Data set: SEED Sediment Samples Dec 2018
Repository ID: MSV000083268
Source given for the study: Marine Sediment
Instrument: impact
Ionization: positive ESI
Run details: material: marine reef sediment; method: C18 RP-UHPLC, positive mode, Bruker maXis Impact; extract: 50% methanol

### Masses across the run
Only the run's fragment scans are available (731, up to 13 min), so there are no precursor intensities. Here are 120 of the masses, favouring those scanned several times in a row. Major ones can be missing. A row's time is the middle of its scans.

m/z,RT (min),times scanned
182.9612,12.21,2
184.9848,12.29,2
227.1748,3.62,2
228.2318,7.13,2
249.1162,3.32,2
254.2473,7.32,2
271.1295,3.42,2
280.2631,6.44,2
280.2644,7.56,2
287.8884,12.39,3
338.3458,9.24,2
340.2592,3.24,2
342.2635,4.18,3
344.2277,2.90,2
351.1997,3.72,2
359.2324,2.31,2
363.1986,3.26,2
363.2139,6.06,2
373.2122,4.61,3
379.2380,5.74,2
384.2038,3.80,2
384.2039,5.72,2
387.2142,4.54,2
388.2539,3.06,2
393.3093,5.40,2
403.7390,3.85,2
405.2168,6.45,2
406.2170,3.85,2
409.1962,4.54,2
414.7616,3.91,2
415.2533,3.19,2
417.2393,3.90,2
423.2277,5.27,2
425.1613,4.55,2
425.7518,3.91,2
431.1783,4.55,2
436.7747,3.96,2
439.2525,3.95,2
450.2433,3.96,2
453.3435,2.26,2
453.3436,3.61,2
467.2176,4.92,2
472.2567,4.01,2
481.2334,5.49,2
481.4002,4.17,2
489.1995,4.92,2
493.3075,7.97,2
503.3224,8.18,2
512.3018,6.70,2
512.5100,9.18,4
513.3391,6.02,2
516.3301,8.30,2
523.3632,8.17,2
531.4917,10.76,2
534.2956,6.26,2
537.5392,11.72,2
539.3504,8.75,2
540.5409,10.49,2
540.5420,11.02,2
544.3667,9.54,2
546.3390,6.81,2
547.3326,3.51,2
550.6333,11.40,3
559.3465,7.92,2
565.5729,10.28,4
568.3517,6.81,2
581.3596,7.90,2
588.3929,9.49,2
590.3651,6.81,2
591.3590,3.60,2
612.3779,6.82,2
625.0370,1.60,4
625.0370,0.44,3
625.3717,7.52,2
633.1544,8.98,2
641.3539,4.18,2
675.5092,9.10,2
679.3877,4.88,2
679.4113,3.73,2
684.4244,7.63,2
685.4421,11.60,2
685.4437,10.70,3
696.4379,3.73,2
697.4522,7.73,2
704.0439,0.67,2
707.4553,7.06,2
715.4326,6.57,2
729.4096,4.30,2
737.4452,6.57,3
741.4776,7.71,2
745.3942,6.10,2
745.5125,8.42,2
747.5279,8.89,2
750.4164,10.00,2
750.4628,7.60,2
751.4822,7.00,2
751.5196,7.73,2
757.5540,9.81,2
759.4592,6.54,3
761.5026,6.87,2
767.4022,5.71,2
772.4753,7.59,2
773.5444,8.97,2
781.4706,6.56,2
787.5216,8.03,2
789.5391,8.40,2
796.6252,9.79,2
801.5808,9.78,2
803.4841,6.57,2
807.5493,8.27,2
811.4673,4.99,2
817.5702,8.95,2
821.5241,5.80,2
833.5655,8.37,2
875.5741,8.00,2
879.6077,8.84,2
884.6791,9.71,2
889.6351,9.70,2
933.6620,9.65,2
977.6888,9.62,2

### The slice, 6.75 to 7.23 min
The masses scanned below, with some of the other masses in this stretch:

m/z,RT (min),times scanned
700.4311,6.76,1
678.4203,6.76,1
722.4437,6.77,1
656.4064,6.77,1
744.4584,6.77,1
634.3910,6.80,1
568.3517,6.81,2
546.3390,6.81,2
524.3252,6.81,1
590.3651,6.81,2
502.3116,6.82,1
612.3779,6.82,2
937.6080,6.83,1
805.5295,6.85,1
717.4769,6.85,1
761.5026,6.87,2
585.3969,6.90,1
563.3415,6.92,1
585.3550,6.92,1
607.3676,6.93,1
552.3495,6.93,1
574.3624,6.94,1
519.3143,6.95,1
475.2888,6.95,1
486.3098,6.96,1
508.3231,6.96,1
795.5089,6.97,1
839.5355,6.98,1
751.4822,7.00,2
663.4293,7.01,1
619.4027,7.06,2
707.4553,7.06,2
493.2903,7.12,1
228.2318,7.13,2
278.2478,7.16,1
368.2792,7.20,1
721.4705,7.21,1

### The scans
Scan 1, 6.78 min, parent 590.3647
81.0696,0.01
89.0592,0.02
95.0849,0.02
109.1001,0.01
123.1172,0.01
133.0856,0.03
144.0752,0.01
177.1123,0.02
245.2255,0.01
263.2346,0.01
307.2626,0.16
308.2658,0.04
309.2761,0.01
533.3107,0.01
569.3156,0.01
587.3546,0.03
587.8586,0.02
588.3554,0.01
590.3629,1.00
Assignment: By mass alone: 133.0856 C6H13O3+, 95.0849 C7H11+, 89.0592 C4H9O2+, 81.0696 C6H9+.

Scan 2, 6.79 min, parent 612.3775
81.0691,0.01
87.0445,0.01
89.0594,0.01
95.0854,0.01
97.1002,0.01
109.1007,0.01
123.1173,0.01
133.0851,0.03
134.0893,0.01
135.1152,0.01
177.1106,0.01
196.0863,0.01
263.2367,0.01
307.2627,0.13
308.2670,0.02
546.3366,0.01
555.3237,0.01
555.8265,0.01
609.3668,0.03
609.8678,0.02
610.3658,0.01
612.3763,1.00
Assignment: By mass alone: 133.0851 C6H13O3+, 95.0854 C7H11+, 89.0594 C4H9O2+, 81.0691 C6H9+.

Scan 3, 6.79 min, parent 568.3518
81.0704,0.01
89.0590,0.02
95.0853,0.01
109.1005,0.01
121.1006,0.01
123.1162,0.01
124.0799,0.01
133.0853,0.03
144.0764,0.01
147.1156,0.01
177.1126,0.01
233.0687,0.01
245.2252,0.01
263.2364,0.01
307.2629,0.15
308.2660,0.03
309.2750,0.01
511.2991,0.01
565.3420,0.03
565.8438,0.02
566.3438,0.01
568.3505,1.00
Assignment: By mass alone: 133.0853 C6H13O3+, 109.1005 C8H13+, 95.0853 C7H11+, 89.0590 C4H9O2+.

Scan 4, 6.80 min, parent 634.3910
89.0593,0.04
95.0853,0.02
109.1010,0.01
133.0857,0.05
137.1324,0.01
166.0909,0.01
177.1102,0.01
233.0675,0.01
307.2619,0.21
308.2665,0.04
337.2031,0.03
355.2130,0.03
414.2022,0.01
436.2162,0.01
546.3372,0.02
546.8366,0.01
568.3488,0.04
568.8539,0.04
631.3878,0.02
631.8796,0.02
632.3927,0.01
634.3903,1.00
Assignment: By mass alone: 137.1324 C10H17+, 133.0857 C6H13O3+, 109.1010 C8H13+, 95.0853 C7H11+, 89.0593 C4H9O2+.

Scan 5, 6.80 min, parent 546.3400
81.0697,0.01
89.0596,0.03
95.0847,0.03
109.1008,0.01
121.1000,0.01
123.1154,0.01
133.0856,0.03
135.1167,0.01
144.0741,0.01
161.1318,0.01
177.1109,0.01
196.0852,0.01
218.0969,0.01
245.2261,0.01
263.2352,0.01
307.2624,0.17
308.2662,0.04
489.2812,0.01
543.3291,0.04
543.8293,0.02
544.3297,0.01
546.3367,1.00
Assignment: By mass alone: 133.0856 C6H13O3+, 109.1008 C8H13+, 95.0847 C7H11+, 89.0596 C4H9O2+, 81.0697 C6H9+.

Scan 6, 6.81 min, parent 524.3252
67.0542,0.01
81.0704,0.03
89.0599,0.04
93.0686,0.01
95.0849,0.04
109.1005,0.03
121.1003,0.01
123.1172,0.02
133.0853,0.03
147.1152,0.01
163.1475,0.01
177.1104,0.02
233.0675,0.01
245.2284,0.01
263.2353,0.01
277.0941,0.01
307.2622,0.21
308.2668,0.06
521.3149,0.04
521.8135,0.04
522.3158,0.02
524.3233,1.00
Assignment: By mass alone: 163.1475 C12H19+, 133.0853 C6H13O3+, 121.1003 C9H13+, 109.1005 C8H13+, 95.0849 C7H11+, 89.0599 C4H9O2+, 67.0542 C5H7+. Candidate ion formulas, none certain: C25H50NO8S+ 0.09.

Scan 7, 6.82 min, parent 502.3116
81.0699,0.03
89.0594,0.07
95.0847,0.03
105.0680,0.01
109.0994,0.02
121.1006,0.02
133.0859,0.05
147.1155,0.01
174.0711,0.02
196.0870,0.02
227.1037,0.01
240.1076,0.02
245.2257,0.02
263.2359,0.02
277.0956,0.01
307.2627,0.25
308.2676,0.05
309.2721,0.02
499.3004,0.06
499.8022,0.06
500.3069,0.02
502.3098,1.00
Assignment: By mass alone: 133.0859 C6H13O3+, 121.1006 C9H13+, 95.0847 C7H11+, 89.0594 C4H9O2+, 81.0699 C6H9+.

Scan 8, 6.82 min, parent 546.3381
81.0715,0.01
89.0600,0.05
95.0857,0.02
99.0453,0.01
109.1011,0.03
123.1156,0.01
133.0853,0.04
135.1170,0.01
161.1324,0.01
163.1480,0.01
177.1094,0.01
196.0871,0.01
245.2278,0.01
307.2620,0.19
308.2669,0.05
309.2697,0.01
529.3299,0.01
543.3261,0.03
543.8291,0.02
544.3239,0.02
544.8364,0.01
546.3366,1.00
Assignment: By mass alone: 133.0853 C6H13O3+, 109.1011 C8H13+, 95.0857 C7H11+.

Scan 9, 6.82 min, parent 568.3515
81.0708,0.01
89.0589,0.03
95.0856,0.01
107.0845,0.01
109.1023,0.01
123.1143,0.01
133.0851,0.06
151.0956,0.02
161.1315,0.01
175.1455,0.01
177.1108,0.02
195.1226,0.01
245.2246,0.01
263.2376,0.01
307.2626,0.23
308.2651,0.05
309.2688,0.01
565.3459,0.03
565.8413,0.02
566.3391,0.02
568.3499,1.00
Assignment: By mass alone: 133.0851 C6H13O3+, 95.0856 C7H11+, 89.0589 C4H9O2+.

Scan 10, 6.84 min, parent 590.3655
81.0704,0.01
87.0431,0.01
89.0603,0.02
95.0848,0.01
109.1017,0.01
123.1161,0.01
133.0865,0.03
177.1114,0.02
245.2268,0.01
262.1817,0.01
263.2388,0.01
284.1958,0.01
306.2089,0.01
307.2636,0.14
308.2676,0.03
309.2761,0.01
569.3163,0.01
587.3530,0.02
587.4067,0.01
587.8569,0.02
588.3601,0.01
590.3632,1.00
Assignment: By mass alone: 123.1161 C9H15+, 95.0848 C7H11+.

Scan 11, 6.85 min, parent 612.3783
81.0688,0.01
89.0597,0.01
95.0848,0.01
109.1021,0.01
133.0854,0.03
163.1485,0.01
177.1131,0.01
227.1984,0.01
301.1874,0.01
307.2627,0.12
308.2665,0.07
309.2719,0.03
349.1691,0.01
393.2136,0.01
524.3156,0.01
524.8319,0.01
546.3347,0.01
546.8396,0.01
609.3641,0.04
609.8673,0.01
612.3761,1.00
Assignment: By mass alone: 133.0854 C6H13O3+, 95.0848 C7H11+, 89.0597 C4H9O2+.

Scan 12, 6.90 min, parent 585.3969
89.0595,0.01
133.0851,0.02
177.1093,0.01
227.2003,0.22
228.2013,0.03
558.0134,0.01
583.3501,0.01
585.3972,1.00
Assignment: By mass alone: 133.0851 C6H13O3+.

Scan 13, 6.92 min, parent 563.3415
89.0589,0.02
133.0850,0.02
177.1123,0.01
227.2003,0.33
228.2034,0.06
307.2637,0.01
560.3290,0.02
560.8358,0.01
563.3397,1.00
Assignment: By mass alone: 133.0850 C6H13O3+, 89.0589 C4H9O2+.

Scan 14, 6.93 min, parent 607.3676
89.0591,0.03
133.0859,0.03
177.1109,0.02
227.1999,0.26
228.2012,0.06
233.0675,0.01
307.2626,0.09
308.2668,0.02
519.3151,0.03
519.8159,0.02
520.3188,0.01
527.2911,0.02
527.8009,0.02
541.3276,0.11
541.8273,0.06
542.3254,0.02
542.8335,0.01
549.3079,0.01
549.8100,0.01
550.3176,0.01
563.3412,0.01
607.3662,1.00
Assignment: By mass alone: 133.0859 C6H13O3+, 89.0591 C4H9O2+.

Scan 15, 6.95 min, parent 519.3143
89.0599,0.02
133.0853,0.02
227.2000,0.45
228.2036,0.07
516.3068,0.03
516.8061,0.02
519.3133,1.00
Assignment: Not annotated.

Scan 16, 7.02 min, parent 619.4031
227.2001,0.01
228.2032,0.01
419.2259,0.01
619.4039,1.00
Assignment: Tentative composition C30H60NaO11+. A better scan would help confirm this.

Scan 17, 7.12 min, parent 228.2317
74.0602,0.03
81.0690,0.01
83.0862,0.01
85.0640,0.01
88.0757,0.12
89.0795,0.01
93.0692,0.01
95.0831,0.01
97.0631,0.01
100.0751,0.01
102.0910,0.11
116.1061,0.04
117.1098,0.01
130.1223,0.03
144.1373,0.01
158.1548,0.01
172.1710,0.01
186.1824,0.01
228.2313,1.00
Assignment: Ion C14H30NO+, likely [M+H]+ of C14H29NO; structure open. Confidence 1.00.
Fragment ions: m/z 74.0602 C3H8NO+ loss of C11H22; m/z 81.0690 C6H9+; m/z 85.0640 C5H9O+ loss of C9H21N; m/z 88.0757 C4H10NO+ loss of C10H20; m/z 93.0692 C7H9+; m/z 100.0751 C5H10NO+ loss of C9H20; m/z 102.0910 C5H12NO+ loss of C9H18; m/z 116.1061 C6H14NO+ loss of C8H16; m/z 130.1223 C7H16NO+ loss of C7H14; m/z 144.1373 C8H18NO+ loss of C6H12; m/z 228.2313 C14H30NO+ precursor

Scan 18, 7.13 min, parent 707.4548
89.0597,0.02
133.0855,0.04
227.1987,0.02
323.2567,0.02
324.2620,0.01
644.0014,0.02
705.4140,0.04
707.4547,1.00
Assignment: Tentative composition C34H68NaO13+. A better scan would help confirm this. Confidence 0.70.
Fragment ions: m/z 89.0597 C4H9O2+; m/z 133.0855 C6H13O3+; m/z 227.1987 C14H27O2+; m/z 323.2567 C20H35O3+; m/z 707.4547 C34H68NaO13+ precursor

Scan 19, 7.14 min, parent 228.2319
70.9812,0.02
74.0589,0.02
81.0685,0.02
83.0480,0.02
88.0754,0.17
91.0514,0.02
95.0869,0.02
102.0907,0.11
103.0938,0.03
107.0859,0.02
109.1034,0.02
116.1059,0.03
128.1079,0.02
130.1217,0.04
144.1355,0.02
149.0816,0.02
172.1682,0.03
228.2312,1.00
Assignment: Likely Tetradecanamide, CCCCCCCCCCCCCC(N)=O or a close isomer (C14H29NO, [M+H]+). A better scan would help confirm this. Confidence 0.76.
Fragment ions: m/z 74.0589 C3H8NO+ loss of C11H22; m/z 83.0480 C5H7O+; m/z 88.0754 C4H10NO+ loss of C10H20; m/z 102.0907 C5H12NO+ loss of C9H18; m/z 107.0859 C8H11+; m/z 116.1059 C6H14NO+ loss of C8H16; m/z 130.1217 C7H16NO+ loss of C7H14; m/z 172.1682 C10H22NO+ loss of C4H8; m/z 228.2312 C14H30NO+ precursor

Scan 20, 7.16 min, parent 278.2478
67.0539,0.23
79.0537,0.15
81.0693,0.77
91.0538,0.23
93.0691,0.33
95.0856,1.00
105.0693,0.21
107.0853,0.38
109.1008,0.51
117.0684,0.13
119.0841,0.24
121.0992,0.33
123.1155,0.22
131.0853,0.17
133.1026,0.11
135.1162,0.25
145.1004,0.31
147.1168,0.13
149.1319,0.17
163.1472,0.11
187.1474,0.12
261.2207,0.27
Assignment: Composition C18H32NO+; not identified further. Confidence 0.98.
Fragment ions: m/z 67.0539 C5H7+; m/z 79.0537 C6H7+ loss of C12H25NO; m/z 81.0693 C6H9+ loss of C12H23NO; m/z 91.0538 C7H7+ loss of C11H25NO; m/z 93.0691 C7H9+ loss of C11H23NO; m/z 95.0856 C7H11+ loss of C11H21NO; m/z 105.0693 C8H9+ loss of C10H23NO; m/z 107.0853 C8H11+ loss of C10H21NO; m/z 109.1008 C8H13+ loss of C10H19NO; m/z 119.0841 C9H11+ loss of C9H21NO; m/z 123.1155 C9H15+ loss of C9H17NO; m/z 131.0853 C10H11+; m/z 135.1162 C10H15+ loss of C8H17NO; m/z 145.1004 C11H13+; m/z 147.1168 C11H15+ loss of C7H17NO; m/z 149.1319 C11H17+ loss of C7H15NO; m/z 163.1472 C12H19+ loss of C6H13NO; m/z 261.2207 C18H29O+ loss of NH3

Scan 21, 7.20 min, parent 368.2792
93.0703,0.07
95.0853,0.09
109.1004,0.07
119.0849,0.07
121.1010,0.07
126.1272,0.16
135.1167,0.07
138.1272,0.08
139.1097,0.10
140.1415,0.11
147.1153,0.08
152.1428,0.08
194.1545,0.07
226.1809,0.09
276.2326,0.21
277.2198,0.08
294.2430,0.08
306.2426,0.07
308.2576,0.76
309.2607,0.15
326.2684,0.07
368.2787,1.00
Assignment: Composition C21H38NO4+; not identified further. Confidence 0.99.
Fragment ions: m/z 93.0703 C7H9+; m/z 95.0853 C7H11+; m/z 109.1004 C8H13+; m/z 119.0849 C9H11+; m/z 121.1010 C9H13+; m/z 126.1272 C8H16N+; m/z 135.1167 C10H15+; m/z 138.1272 C9H16N+; m/z 147.1153 C11H15+; m/z 152.1428 C10H18N+; m/z 306.2426 C19H32NO2+ loss of C2H6O2; m/z 308.2576 C19H34NO2+ loss of C2H4O2; m/z 326.2684 C19H36NO3+ loss of C2H2O; m/z 368.2787 C21H38NO4+ precursor

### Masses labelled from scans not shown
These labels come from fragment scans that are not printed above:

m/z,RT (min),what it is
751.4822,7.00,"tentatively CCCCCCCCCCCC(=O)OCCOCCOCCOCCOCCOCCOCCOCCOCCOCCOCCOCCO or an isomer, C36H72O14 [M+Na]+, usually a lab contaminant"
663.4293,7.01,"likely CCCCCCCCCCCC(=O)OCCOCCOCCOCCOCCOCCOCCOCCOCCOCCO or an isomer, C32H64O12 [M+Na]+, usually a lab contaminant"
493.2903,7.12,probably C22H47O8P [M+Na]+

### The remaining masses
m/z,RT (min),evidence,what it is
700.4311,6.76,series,"probably a PEG-type polymer or detergent, one of a series with steps of C2H4O"
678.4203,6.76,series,"probably a PEG-type polymer or detergent, one of a series with steps of C2H4O"
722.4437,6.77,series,"probably a PEG-type polymer or detergent, one of a series with steps of C2H4O"
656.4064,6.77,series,"probably a PEG-type polymer or detergent, one of a series with steps of C2H4O"
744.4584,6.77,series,"probably a PEG-type polymer or detergent, one of a series with steps of C2H4O"
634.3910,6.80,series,"probably a PEG-type polymer or detergent, one of a series with steps of C2H4O"
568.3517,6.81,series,"probably a PEG-type polymer or detergent, one of a series with steps of C2H4O"
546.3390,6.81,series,"probably a PEG-type polymer or detergent, one of a series with steps of C2H4O"
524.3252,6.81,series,"probably a PEG-type polymer or detergent, one of a series with steps of C2H4O"
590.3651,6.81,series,"probably a PEG-type polymer or detergent, one of a series with steps of C2H4O"
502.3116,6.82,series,"probably a PEG-type polymer or detergent, one of a series with steps of C2H4O"
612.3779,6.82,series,"probably a PEG-type polymer or detergent, one of a series with steps of C2H4O"
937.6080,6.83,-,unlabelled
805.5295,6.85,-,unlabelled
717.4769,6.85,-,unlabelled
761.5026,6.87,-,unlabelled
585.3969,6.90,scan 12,unlabelled
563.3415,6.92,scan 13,unlabelled
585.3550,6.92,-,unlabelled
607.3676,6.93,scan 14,unlabelled
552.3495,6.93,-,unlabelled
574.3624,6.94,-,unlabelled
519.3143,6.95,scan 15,unlabelled
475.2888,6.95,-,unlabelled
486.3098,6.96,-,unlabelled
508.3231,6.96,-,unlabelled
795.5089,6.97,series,"probably a PEG-type polymer or detergent, one of a series with steps of C2H4O"
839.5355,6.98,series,"probably a PEG-type polymer or detergent, one of a series with steps of C2H4O"
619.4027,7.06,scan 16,"tentatively C30H60NaO11+, in a PEG-type series, so probably a contaminant"
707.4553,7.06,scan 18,"tentatively C34H68NaO13+, in a PEG-type series, so probably a contaminant"
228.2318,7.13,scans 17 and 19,"likely Tetradecanamide or an isomer, C14H29NO [M+H]+, usually a lab contaminant"
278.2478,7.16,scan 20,C18H32NO+
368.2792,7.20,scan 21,C21H38NO4+
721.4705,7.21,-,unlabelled